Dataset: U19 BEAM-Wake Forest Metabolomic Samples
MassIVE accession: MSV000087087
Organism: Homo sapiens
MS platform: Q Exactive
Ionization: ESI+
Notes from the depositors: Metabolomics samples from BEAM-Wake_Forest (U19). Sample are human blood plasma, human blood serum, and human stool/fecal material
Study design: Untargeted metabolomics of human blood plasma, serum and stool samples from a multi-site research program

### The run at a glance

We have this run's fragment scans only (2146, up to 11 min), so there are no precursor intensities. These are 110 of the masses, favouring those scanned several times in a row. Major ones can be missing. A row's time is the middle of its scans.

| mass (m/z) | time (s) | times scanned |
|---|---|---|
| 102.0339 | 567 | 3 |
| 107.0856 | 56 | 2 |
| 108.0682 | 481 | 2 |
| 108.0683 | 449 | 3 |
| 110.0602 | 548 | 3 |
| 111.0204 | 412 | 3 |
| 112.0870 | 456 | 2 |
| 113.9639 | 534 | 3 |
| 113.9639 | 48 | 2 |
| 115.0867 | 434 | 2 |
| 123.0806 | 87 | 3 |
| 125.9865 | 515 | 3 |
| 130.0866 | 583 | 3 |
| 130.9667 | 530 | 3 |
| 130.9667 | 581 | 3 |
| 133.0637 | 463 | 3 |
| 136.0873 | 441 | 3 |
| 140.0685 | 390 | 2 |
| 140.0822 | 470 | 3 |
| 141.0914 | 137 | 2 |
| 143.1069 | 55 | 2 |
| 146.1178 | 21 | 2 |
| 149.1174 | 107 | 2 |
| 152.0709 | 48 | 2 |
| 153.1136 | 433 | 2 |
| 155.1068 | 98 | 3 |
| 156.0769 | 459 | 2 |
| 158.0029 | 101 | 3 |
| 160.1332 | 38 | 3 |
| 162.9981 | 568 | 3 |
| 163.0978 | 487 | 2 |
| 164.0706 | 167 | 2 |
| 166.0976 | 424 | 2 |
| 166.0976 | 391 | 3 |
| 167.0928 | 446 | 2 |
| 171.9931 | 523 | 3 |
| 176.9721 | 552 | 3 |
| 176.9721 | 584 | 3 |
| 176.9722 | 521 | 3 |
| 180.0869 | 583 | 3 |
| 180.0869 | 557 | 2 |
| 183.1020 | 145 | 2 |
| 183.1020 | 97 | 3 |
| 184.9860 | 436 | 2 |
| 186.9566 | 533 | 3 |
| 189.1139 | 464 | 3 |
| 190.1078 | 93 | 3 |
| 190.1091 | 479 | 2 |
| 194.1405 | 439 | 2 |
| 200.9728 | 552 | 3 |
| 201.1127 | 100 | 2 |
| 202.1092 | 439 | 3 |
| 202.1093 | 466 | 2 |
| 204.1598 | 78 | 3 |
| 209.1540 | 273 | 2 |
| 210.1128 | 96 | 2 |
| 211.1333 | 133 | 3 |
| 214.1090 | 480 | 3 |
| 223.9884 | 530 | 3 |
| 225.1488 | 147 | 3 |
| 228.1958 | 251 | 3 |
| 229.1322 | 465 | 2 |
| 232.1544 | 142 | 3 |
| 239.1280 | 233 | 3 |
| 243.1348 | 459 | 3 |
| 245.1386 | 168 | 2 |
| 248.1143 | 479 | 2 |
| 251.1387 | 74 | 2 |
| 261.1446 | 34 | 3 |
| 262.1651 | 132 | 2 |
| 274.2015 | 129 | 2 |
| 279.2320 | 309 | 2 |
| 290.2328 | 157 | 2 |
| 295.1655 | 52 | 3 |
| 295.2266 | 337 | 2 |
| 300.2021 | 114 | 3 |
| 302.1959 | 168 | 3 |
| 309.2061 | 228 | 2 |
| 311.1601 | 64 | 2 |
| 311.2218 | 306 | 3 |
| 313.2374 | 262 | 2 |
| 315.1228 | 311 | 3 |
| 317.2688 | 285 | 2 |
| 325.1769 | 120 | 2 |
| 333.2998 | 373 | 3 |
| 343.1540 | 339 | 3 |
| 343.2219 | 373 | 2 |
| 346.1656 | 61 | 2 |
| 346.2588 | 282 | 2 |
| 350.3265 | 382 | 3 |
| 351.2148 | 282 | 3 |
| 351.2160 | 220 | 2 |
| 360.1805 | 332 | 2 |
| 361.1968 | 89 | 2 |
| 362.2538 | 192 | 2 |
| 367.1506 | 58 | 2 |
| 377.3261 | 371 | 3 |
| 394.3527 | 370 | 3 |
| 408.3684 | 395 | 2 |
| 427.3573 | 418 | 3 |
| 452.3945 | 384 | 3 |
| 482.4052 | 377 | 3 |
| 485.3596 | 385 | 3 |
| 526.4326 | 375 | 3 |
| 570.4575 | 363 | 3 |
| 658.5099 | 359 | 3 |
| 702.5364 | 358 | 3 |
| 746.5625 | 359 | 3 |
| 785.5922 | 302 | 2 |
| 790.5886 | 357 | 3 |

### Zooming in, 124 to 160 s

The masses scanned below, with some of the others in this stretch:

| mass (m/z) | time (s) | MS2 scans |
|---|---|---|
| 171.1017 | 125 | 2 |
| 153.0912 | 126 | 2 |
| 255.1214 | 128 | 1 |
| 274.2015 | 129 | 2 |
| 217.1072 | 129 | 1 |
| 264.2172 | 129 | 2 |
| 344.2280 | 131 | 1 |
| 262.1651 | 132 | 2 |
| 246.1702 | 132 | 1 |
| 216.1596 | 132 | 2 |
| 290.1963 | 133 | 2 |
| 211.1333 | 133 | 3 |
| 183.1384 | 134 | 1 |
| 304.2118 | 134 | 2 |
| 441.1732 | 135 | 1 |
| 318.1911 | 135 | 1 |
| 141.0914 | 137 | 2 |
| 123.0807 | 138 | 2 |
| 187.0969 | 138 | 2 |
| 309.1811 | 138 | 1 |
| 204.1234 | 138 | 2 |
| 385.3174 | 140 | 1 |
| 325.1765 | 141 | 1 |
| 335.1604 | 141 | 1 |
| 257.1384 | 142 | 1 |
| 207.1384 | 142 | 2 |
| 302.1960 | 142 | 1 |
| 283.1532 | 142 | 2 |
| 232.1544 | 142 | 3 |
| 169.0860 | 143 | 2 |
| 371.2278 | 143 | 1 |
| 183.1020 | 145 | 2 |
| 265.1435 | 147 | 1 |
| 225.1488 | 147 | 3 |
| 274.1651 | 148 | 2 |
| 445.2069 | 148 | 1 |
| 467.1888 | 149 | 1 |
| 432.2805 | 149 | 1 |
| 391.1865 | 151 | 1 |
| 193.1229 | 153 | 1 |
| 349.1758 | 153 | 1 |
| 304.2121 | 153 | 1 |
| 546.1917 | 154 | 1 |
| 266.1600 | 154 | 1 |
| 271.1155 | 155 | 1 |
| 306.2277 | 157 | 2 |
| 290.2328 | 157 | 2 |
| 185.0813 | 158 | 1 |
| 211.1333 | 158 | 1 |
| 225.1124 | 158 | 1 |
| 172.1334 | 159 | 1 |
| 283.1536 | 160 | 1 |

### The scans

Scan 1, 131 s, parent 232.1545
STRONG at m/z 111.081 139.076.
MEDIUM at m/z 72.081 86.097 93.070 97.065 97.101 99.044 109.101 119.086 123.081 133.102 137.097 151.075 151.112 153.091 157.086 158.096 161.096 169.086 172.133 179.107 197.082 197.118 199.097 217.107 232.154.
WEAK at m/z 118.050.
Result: The ion is C11H22NO4+. Estimated probability 1.00.
Fragment ions: 93.070 C7H9+ | 97.065 C6H9O+ | 97.101 C7H13+ | 99.044 C5H7O2+ | 109.101 C8H13+ | 111.081 C7H11O+ | 119.086 C9H11+ | 123.081 C8H11O+ | 133.102 C10H13+ | 137.097 C9H13O+ | 139.076 C8H11O2+ | 151.075 C9H11O2+ | 151.112 C10H15O+ | 153.091 C9H13O2+ | 157.086 C8H13O3+ loss of C3H9NO | 161.096 C11H13O+ | 169.086 C9H13O3+ | 172.133 C9H18NO2+ loss of C2H4O2 | 179.107 C11H15O2+ loss of 2 H2O + NH3 | 197.118 C11H17O3+ loss of H2O + NH3 | 232.154 C11H22NO4+ precursor

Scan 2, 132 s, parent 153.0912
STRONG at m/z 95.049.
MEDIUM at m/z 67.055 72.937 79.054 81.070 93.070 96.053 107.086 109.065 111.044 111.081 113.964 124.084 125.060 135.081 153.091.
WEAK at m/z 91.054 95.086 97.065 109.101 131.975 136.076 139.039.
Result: The ion is C9H13O2+. Estimated probability 1.00.
Fragment ions: 67.055 C5H7+ loss of C4H6O2 | 79.054 C6H7+ loss of C3H6O2 | 81.070 C6H9+ loss of C3H4O2 | 93.070 C7H9+ loss of C2H4O2 | 95.049 C6H7O+ loss of C3H6O | 95.086 C7H11+ loss of C2H2O2 | 107.086 C8H11+ loss of CH2O2 | 109.065 C7H9O+ loss of C2H4O | 111.044 C6H7O2+ loss of C3H6 | 111.081 C7H11O+ loss of C2H2O | 125.060 C7H9O2+ loss of C2H4 | 135.081 C9H11O+ loss of H2O | 153.091 C9H13O2+ precursor

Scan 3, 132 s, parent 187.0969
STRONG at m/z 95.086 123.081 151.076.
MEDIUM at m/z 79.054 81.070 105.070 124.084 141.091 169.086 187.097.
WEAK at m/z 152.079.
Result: The ion is C9H15O4+. Estimated probability 1.00.
Fragment ions: 79.054 C6H7+ | 81.070 C6H9+ | 95.086 C7H11+ loss of C2H4O4 | 105.070 C8H9+ | 123.081 C8H11O+ loss of CH2O2 + H2O | 141.091 C8H13O2+ loss of CH2O2 | 151.076 C9H11O2+ loss of 2 H2O | 169.086 C9H13O3+ loss of H2O | 187.097 C9H15O4+ precursor

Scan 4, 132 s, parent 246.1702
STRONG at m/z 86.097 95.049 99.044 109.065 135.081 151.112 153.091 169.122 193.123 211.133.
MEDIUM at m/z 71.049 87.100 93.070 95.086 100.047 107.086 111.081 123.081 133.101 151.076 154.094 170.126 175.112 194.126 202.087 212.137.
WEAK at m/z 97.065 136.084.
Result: The ion is C12H24NO4+. Estimated probability 1.00.
Fragment ions: 71.049 C4H7O+ | 93.070 C7H9+ | 95.049 C6H7O+ | 95.086 C7H11+ | 97.065 C6H9O+ | 99.044 C5H7O2+ | 107.086 C8H11+ | 109.065 C7H9O+ | 111.081 C7H11O+ | 123.081 C8H11O+ | 133.101 C10H13+ | 135.081 C9H11O+ | 151.076 C9H11O2+ | 151.112 C10H15O+ | 153.091 C9H13O2+ | 169.122 C10H17O2+ loss of C2H7NO2 | 175.112 C12H15O+ | 193.123 C12H17O2+ loss of 2 H2O + NH3 | 211.133 C12H19O3+ loss of H2O + NH3

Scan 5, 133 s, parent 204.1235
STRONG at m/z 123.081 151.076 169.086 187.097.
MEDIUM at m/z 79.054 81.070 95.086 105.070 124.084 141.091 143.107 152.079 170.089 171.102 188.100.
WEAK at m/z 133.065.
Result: C9H18NO4+; most likely C9H14O4 as [M+NH4]+. No structure assigned. Estimated probability 0.98.
Fragment ions: 79.054 C6H7+ | 81.070 C6H9+ | 95.086 C7H11+ | 105.070 C8H9+ | 123.081 C8H11O+ | 133.065 C9H9O+ | 141.091 C8H13O2+ loss of CH5NO2 | 143.107 C8H15O2+ loss of CH3NO2 | 151.076 C9H11O2+ loss of 2 H2O + NH3 | 169.086 C9H13O3+ loss of H2O + NH3 | 187.097 C9H15O4+ loss of NH3

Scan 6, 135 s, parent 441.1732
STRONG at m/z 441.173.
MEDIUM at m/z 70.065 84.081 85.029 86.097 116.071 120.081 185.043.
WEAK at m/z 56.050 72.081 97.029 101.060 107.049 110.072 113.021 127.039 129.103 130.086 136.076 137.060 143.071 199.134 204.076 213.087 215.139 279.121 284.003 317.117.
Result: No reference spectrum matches. Tentative formulas, best first: C17H25N6O8+, score 0.18. Losses from the precursor: C6H10O5 to 279.121. Low-mass fragments fit 143.071 C7H11O3+, 136.076 C8H10NO+, 130.086 C6H12NO2+, 129.103 C6H13N2O+, 127.039 C6H7O3+, 120.081 C8H10N+, 116.071 C5H10NO2+, 110.072 C5H8N3+, 107.049 C7H7O+, 101.060 C5H9O2+, 97.029 C5H5O2+, 86.097 C5H12N+, 85.029 C4H5O2+, 84.081 C5H10N+, 72.081 C4H10N+, 70.065 C4H8N+, 56.050 C3H6N+. Often a marker: 136.076 (tyrosine immonium), 120.081 (phenylalanine immonium), 110.072 (histidine immonium); isomers are possible.

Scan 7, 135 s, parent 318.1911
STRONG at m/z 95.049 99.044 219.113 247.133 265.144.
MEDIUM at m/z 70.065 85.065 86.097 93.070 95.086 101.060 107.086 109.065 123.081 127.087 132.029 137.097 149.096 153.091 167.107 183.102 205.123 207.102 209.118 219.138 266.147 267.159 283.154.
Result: C15H28NO6+; most likely C15H24O6 as [M+NH4]+. No structure assigned. Estimated probability 0.94.
Fragment ions: 85.065 C5H9O+ | 93.070 C7H9+ | 95.049 C6H7O+ | 95.086 C7H11+ | 99.044 C5H7O2+ | 101.060 C5H9O2+ | 107.086 C8H11+ | 109.065 C7H9O+ | 123.081 C8H11O+ | 137.097 C9H13O+ | 149.096 C10H13O+ | 153.091 C9H13O2+ | 167.107 C10H15O2+ | 183.102 C10H15O3+ | 205.123 C13H17O2+ | 207.102 C12H15O3+ | 209.118 C12H17O3+ | 219.138 C14H19O2+ | 247.133 C15H19O3+ | 265.144 C15H21O4+ loss of 2 H2O + NH3 | 283.154 C15H23O5+ loss of H2O + NH3

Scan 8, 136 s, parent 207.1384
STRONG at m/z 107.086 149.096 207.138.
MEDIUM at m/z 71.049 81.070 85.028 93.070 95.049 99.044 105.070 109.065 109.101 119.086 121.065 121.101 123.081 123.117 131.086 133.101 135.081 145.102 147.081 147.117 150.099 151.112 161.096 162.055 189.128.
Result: The ion is C13H19O2+. Estimated probability 1.00.
Fragment ions: 71.049 C4H7O+ | 81.070 C6H9+ | 85.028 C4H5O2+ | 93.070 C7H9+ | 95.049 C6H7O+ | 99.044 C5H7O2+ | 105.070 C8H9+ | 107.086 C8H11+ | 109.065 C7H9O+ loss of C6H10O | 109.101 C8H13+ loss of C5H6O2 | 119.086 C9H11+ loss of C4H8O2 | 121.065 C8H9O+ loss of C5H10O | 121.101 C9H13+ loss of C4H6O2 | 123.081 C8H11O+ loss of C5H8O | 123.117 C9H15+ loss of C4H4O2 | 131.086 C10H11+ loss of C3H8O2 | 133.101 C10H13+ loss of C3H6O2 | 135.081 C9H11O+ loss of C4H8O | 145.102 C11H13+ loss of C2H6O2 | 147.081 C10H11O+ loss of C3H8O | 147.117 C11H15+ loss of C2H4O2 | 149.096 C10H13O+ loss of C3H6O | 151.112 C10H15O+ loss of C3H4O | 161.096 C11H13O+ loss of C2H6O | 189.128 C13H17O+ loss of H2O | 207.138 C13H19O2+ precursor

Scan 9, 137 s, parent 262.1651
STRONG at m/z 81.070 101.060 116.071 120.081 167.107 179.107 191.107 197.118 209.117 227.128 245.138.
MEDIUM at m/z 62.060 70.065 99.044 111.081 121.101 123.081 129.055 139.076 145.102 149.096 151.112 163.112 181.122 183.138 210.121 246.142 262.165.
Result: The ion is C12H24NO5+. Estimated probability 1.00.
Fragment ions: 81.070 C6H9+ | 99.044 C5H7O2+ | 101.060 C5H9O2+ | 111.081 C7H11O+ | 121.101 C9H13+ | 123.081 C8H11O+ | 129.055 C6H9O3+ | 139.076 C8H11O2+ | 145.102 C11H13+ | 149.096 C10H13O+ | 151.112 C10H15O+ | 163.112 C11H15O+ | 167.107 C10H15O2+ | 179.107 C11H15O2+ | 181.122 C11H17O2+ | 183.138 C11H19O2+ loss of CH5NO3 | 191.107 C12H15O2+ | 197.118 C11H17O3+ | 209.117 C12H17O3+ loss of 2 H2O + NH3 | 227.128 C12H19O4+ loss of H2O + NH3 | 245.138 C12H21O5+ loss of NH3 | 262.165 C12H24NO5+ precursor

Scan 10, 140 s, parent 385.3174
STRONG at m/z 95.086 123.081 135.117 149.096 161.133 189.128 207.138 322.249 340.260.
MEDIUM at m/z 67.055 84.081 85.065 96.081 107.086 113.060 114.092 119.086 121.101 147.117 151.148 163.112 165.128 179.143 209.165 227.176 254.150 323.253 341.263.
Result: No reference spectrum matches. Tentative formulas, best first: C20H41N4O3+, score 0.51. Top candidate: [M+H]+ of C20H40N4O3. Assuming C20H41N4O3+: fragment formulas: 340.260 C18H34N3O3+, 322.249 C18H32N3O2+, 227.176 C12H23N2O2+, 209.165 C12H21N2O+, 207.138 C13H19O2+, 189.128 C13H17O+, 179.143 C12H19O+, 165.128 C11H17O+, 163.112 C11H15O+, 161.133 C12H17+, 151.148 C11H19+, 149.096 C10H13O+, 147.117 C11H15+, 135.117 C10H15+, 123.081 C8H11O+, 121.101 C9H13+, 119.086 C9H11+, 114.092 C6H12NO+, 113.060 C6H9O2+, 107.086 C8H11+, 96.081 C6H10N+, 95.086 C7H11+, 85.065 C5H9O+, 84.081 C5H10N+, 67.055 C5H7+. Losses from the precursor: C2H7N to 340.260.

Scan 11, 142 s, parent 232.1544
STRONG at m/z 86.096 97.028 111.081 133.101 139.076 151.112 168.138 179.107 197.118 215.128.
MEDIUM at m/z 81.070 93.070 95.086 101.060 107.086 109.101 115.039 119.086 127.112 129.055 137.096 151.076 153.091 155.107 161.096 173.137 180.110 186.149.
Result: The ion is C11H22NO4+. Estimated probability 1.00.
Fragment ions: 81.070 C6H9+ | 93.070 C7H9+ | 95.086 C7H11+ | 97.028 C5H5O2+ | 101.060 C5H9O2+ | 107.086 C8H11+ | 109.101 C8H13+ | 111.081 C7H11O+ | 115.039 C5H7O3+ | 119.086 C9H11+ | 127.112 C8H15O+ | 129.055 C6H9O3+ | 133.101 C10H13+ | 137.096 C9H13O+ | 139.076 C8H11O2+ | 151.076 C9H11O2+ | 151.112 C10H15O+ | 153.091 C9H13O2+ | 155.107 C9H15O2+ loss of C2H7NO2 | 161.096 C11H13O+ | 168.138 C10H18NO+ loss of CH2O2 + H2O | 179.107 C11H15O2+ loss of 2 H2O + NH3 | 186.149 C10H20NO2+ loss of CH2O2 | 197.118 C11H17O3+ loss of H2O + NH3 | 215.128 C11H19O4+ loss of NH3

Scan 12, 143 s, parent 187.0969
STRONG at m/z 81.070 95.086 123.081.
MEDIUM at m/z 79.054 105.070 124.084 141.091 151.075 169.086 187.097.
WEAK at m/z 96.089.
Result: Comes out with scan 5, and together they fit one molecule, C9H14O4, as [M+NH4]+ there and [M+H]+ here. The ion is then C9H15O4+.
Fragment ions: 79.054 C6H7+ | 81.070 C6H9+ | 95.086 C7H11+ loss of C2H4O4 | 105.070 C8H9+ | 123.081 C8H11O+ loss of CH2O2 + H2O | 141.091 C8H13O2+ loss of CH2O2 | 151.075 C9H11O2+ loss of 2 H2O | 169.086 C9H13O3+ loss of H2O | 187.097 C9H15O4+ precursor

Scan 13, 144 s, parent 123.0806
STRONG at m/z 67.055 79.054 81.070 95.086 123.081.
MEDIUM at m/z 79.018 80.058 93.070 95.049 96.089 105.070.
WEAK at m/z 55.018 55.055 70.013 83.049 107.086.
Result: The ion is C8H11O+. Estimated probability 1.00.
Fragment ions: 55.018 C3H3O+ loss of C5H8 | 55.055 C4H7+ loss of C4H4O | 67.055 C5H7+ loss of C3H4O | 79.018 C5H3O+ loss of C3H8 | 79.054 C6H7+ loss of C2H4O | 81.070 C6H9+ loss of C2H2O | 93.070 C7H9+ loss of CH2O | 95.049 C6H7O+ loss of C2H4 | 95.086 C7H11+ loss of CO | 105.070 C8H9+ loss of H2O | 123.081 C8H11O+ precursor

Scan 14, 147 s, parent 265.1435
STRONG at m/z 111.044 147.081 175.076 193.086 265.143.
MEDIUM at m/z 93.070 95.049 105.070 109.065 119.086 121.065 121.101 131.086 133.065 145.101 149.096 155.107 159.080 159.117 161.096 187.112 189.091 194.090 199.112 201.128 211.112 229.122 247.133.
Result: The ion is C15H21O4+. Estimated probability 1.00.
Fragment ions: 93.070 C7H9+ | 95.049 C6H7O+ | 105.070 C8H9+ | 109.065 C7H9O+ | 111.044 C6H7O2+ | 119.086 C9H11+ | 121.065 C8H9O+ | 121.101 C9H13+ | 131.086 C10H11+ | 133.065 C9H9O+ | 145.101 C11H13+ | 147.081 C10H11O+ | 149.096 C10H13O+ | 155.107 C9H15O2+ | 159.080 C11H11O+ | 159.117 C12H15+ | 161.096 C11H13O+ | 175.076 C11H11O2+ loss of C4H10O2 | 187.112 C13H15O+ loss of C2H6O3 | 189.091 C12H13O2+ loss of C3H8O2 | 193.086 C11H13O3+ loss of C4H8O | 199.112 C14H15O+ | 201.128 C14H17O+ loss of CH2O2 + H2O | 211.112 C15H15O+ loss of 3 H2O | 229.122 C15H17O2+ loss of 2 H2O | 247.133 C15H19O3+ loss of H2O | 265.143 C15H21O4+ precursor

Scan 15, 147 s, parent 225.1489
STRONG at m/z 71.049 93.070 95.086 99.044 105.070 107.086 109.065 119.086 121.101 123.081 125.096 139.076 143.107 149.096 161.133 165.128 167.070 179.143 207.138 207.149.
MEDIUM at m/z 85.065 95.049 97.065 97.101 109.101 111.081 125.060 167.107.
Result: The ion is C13H21O3+. Estimated probability 1.00.
Fragment ions: 71.049 C4H7O+ | 85.065 C5H9O+ | 93.070 C7H9+ | 95.049 C6H7O+ | 95.086 C7H11+ | 97.065 C6H9O+ | 97.101 C7H13+ | 99.044 C5H7O2+ | 105.070 C8H9+ | 107.086 C8H11+ | 109.065 C7H9O+ | 109.101 C8H13+ | 111.081 C7H11O+ | 119.086 C9H11+ | 121.101 C9H13+ | 123.081 C8H11O+ | 125.060 C7H9O2+ | 125.096 C8H13O+ | 139.076 C8H11O2+ loss of C5H10O | 143.107 C8H15O2+ loss of C5H6O | 149.096 C10H13O+ loss of C3H8O2 | 161.133 C12H17+ loss of CH2O2 + H2O | 165.128 C11H17O+ loss of C2H4O2 | 167.070 C9H11O3+ loss of C4H10 | 167.107 C10H15O2+ loss of C3H6O | 179.143 C12H19O+ loss of CH2O2 | 207.138 C13H19O2+ loss of H2O

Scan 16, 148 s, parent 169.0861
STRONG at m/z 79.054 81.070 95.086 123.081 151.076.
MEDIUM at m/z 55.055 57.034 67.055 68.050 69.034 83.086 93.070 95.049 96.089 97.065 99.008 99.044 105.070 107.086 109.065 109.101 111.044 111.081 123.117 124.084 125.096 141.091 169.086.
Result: This mass peaks at the same time as that of scan 5, and the two masses fit one molecule, C9H14O4, as [M+NH4]+ there and [M+H-H2O]+ here. That would make the ion C9H13O3+.
Fragment ions: 55.055 C4H7+ | 57.034 C3H5O+ | 67.055 C5H7+ | 69.034 C4H5O+ | 79.054 C6H7+ loss of C3H6O3 | 81.070 C6H9+ loss of C3H4O3 | 83.086 C6H11+ loss of C3H2O3 | 93.070 C7H9+ loss of C2H4O3 | 95.049 C6H7O+ loss of C3H6O2 | 95.086 C7H11+ loss of C2H2O3 | 97.065 C6H9O+ loss of C3H4O2 | 99.008 C4H3O3+ loss of C5H10 | 99.044 C5H7O2+ loss of C4H6O | 105.070 C8H9+ loss of CH2O2 + H2O | 107.086 C8H11+ loss of CH2O3 | 109.065 C7H9O+ loss of C2H4O2 | 111.044 C6H7O2+ loss of C3H6O | 111.081 C7H11O+ loss of C2H2O2 | 123.081 C8H11O+ loss of CH2O2 | 125.096 C8H13O+ loss of CO2 | 141.091 C8H13O2+ loss of CO | 151.076 C9H11O2+ loss of H2O | 169.086 C9H13O3+ precursor

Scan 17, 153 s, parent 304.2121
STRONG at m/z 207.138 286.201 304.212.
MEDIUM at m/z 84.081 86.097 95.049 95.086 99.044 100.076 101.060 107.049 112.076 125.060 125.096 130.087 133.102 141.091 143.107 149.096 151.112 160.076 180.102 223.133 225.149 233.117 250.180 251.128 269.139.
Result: C15H30NO5+; most likely C15H29NO5 as [M+H]+. No structure assigned. Estimated probability 0.75.
Fragment ions: 84.081 C5H10N+ | 86.097 C5H12N+ | 95.049 C6H7O+ | 95.086 C7H11+ | 99.044 C5H7O2+ | 100.076 C5H10NO+ | 101.060 C5H9O2+ | 107.049 C7H7O+ | 112.076 C6H10NO+ | 125.060 C7H9O2+ | 125.096 C8H13O+ | 130.087 C6H12NO2+ | 133.102 C10H13+ | 141.091 C8H13O2+ | 143.107 C8H15O2+ | 149.096 C10H13O+ | 151.112 C10H15O+ | 160.076 C10H10NO+ | 207.138 C13H19O2+ | 223.133 C13H19O3+ | 225.149 C13H21O3+ | 250.180 C15H24NO2+ loss of 3 H2O | 286.201 C15H28NO4+ loss of H2O | 304.212 C15H30NO5+ precursor

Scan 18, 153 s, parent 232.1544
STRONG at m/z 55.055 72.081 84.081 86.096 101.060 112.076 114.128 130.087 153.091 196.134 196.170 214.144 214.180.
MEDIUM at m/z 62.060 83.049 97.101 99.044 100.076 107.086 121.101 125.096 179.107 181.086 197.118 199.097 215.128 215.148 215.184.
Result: The ion is C11H22NO4+. Estimated probability 1.00.
Fragment ions: 55.055 C4H7+ | 62.060 C2H8NO+ | 72.081 C4H10N+ | 83.049 C5H7O+ | 84.081 C5H10N+ | 86.096 C5H12N+ | 97.101 C7H13+ | 99.044 C5H7O2+ | 100.076 C5H10NO+ | 101.060 C5H9O2+ | 107.086 C8H11+ | 112.076 C6H10NO+ | 114.128 C7H16N+ | 121.101 C9H13+ | 125.096 C8H13O+ | 130.087 C6H12NO2+ | 153.091 C9H13O2+ | 179.107 C11H15O2+ loss of 2 H2O + NH3 | 196.134 C11H18NO2+ loss of 2 H2O | 197.118 C11H17O3+ loss of H2O + NH3 | 214.144 C11H20NO3+ loss of H2O | 215.128 C11H19O4+ loss of NH3

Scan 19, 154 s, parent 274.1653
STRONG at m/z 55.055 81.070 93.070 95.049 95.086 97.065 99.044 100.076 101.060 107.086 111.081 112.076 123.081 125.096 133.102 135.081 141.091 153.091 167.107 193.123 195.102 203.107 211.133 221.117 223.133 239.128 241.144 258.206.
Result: The ion is C13H24NO5+. Estimated probability 0.97.
Fragment ions: 55.055 C4H7+ | 81.070 C6H9+ | 93.070 C7H9+ | 95.049 C6H7O+ | 95.086 C7H11+ | 97.065 C6H9O+ | 99.044 C5H7O2+ | 101.060 C5H9O2+ | 107.086 C8H11+ | 111.081 C7H11O+ | 123.081 C8H11O+ | 125.096 C8H13O+ | 133.102 C10H13+ | 135.081 C9H11O+ | 141.091 C8H13O2+ | 153.091 C9H13O2+ | 167.107 C10H15O2+ | 193.123 C12H17O2+ | 195.102 C11H15O3+ | 203.107 C13H15O2+ | 211.133 C12H19O3+ loss of CH5NO2 | 221.117 C13H17O3+ loss of 2 H2O + NH3 | 239.128 C13H19O4+ loss of H2O + NH3

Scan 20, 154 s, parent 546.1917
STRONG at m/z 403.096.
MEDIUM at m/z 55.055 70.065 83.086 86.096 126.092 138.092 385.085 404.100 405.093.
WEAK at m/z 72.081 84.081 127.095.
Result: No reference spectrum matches. Formula: undetermined. Low-mass fragments fit 138.092 C8H12NO+, 126.092 C7H12NO+, 86.096 C5H12N+, 83.086 C6H11+, 70.065 C4H8N+, 55.055 C4H7+.

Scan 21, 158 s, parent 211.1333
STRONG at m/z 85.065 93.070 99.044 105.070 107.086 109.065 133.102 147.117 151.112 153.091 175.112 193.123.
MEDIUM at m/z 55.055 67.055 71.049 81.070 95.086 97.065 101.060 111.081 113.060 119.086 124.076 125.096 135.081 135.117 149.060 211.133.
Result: The ion is C12H19O3+. Estimated probability 1.00.
Fragment ions: 55.055 C4H7+ | 67.055 C5H7+ | 71.049 C4H7O+ | 81.070 C6H9+ | 85.065 C5H9O+ | 93.070 C7H9+ | 95.086 C7H11+ | 97.065 C6H9O+ | 99.044 C5H7O2+ | 101.060 C5H9O2+ | 105.070 C8H9+ | 107.086 C8H11+ | 109.065 C7H9O+ | 111.081 C7H11O+ | 113.060 C6H9O2+ loss of C6H10O | 119.086 C9H11+ loss of C3H8O3 | 125.096 C8H13O+ loss of C4H6O2 | 133.102 C10H13+ loss of C2H6O3 | 135.081 C9H11O+ loss of C3H8O2 | 135.117 C10H15+ loss of C2H4O3 | 147.117 C11H15+ loss of CH2O2 + H2O | 149.060 C9H9O2+ | 151.112 C10H15O+ loss of C2H4O2 | 153.091 C9H13O2+ loss of C3H6O | 175.112 C12H15O+ loss of 2 H2O | 193.123 C12H17O2+ loss of H2O | 211.133 C12H19O3+ precursor

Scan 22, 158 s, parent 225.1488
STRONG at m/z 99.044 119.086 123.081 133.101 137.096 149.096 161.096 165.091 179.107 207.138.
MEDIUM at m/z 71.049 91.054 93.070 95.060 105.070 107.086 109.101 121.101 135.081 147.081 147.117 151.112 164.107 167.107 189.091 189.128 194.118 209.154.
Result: C13H21O3+; most likely C13H20O3 as [M+H]+. No structure assigned. Estimated probability 0.89.
Fragment ions: 71.049 C4H7O+ | 91.054 C7H7+ | 93.070 C7H9+ | 99.044 C5H7O2+ | 105.070 C8H9+ | 107.086 C8H11+ | 109.101 C8H13+ | 119.086 C9H11+ | 121.101 C9H13+ | 123.081 C8H11O+ | 133.101 C10H13+ loss of C3H8O3 | 135.081 C9H11O+ loss of C4H10O2 | 137.096 C9H13O+ loss of C4H8O2 | 147.081 C10H11O+ | 147.117 C11H15+ loss of C2H6O3 | 149.096 C10H13O+ loss of C3H8O2 | 151.112 C10H15O+ loss of C3H6O2 | 161.096 C11H13O+ | 165.091 C10H13O2+ loss of C3H8O | 167.107 C10H15O2+ loss of C3H6O | 179.107 C11H15O2+ loss of C2H6O | 189.128 C13H17O+ loss of 2 H2O | 207.138 C13H19O2+ loss of H2O

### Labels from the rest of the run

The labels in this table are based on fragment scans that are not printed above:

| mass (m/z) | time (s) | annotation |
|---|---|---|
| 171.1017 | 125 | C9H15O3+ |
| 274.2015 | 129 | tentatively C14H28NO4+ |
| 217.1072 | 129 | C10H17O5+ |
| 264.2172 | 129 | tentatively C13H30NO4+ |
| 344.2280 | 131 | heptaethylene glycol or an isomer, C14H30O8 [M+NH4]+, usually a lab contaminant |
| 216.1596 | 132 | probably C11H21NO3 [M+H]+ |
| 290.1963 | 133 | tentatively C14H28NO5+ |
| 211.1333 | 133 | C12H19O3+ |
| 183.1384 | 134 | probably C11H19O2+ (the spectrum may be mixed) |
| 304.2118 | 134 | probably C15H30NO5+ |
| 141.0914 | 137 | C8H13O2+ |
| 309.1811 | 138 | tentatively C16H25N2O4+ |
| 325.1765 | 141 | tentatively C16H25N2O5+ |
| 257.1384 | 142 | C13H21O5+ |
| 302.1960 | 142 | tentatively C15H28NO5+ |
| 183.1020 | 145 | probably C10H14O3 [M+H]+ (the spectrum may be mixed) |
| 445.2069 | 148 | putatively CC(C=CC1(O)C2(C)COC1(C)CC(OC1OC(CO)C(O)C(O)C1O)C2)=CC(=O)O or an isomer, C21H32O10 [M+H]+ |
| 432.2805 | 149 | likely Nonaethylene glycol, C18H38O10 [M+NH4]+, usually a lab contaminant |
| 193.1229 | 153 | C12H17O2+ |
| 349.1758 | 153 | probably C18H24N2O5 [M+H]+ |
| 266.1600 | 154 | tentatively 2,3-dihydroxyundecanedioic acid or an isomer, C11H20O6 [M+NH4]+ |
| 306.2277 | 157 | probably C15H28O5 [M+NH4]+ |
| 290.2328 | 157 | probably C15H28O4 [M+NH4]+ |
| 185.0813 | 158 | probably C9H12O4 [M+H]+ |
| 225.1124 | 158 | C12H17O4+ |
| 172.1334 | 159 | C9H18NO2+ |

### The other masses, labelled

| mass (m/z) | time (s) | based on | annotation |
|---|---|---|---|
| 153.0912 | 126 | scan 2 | C9H13O2+ |
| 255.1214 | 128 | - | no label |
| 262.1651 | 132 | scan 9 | C12H24NO5+ |
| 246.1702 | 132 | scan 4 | C12H24NO4+ |
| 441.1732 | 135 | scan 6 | no label |
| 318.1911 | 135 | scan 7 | probably C15H24O6 [M+NH4]+ |
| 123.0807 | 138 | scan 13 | C8H11O+ |
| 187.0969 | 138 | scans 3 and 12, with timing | probably [M+H]+ of the molecule that gives 204.1234 (C9H14O4) |
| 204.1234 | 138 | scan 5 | probably C9H14O4 [M+NH4]+ |
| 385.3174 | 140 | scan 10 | no label |
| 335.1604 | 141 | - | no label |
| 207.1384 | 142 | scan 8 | C13H19O2+ |
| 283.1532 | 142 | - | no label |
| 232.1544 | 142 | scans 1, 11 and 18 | C11H22NO4+ |
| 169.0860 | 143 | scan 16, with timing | probably [M+H-H2O]+ of the molecule that gives 204.1234 (C9H14O4) |
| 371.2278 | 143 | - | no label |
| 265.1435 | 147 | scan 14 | C15H21O4+ |
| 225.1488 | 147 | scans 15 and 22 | probably C13H20O3 [M+H]+ |
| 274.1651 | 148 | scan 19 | C13H24NO5+ |
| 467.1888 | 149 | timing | probably [M+Na]+ of the molecule that gives 445.2069 (C21H32O10) |
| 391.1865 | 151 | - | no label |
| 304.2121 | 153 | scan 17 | probably C15H29NO5 [M+H]+ |
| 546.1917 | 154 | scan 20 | no label |
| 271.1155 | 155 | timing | probably [M+Na]+ of the molecule that gives 266.1600 (tentatively 2,3-dihydroxyundecanedioic acid or an isomer) |
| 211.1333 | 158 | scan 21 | C12H19O3+ |
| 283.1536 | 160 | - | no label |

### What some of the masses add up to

- At 138 s, 3 masses probably come from one molecule, C9H14O4: 204.1234 [M+NH4]+, 187.0969 [M+H]+ and 169.0860 [M+H-H2O]+.
- At 148 s, 2 masses probably come from one molecule, putatively CC(C=CC1(O)C2(C)COC1(C)CC(OC1OC(CO)C(O)C(O)C1O)C2)=CC(=O)O or an isomer (C21H32O10): 445.2069 [M+H]+ and 467.1888 [M+Na]+.
- At 154 s, 2 masses probably come from one molecule, tentatively 2,3-dihydroxyundecanedioic acid or an isomer (C11H20O6): 266.1600 [M+NH4]+ and 271.1155 [M+Na]+.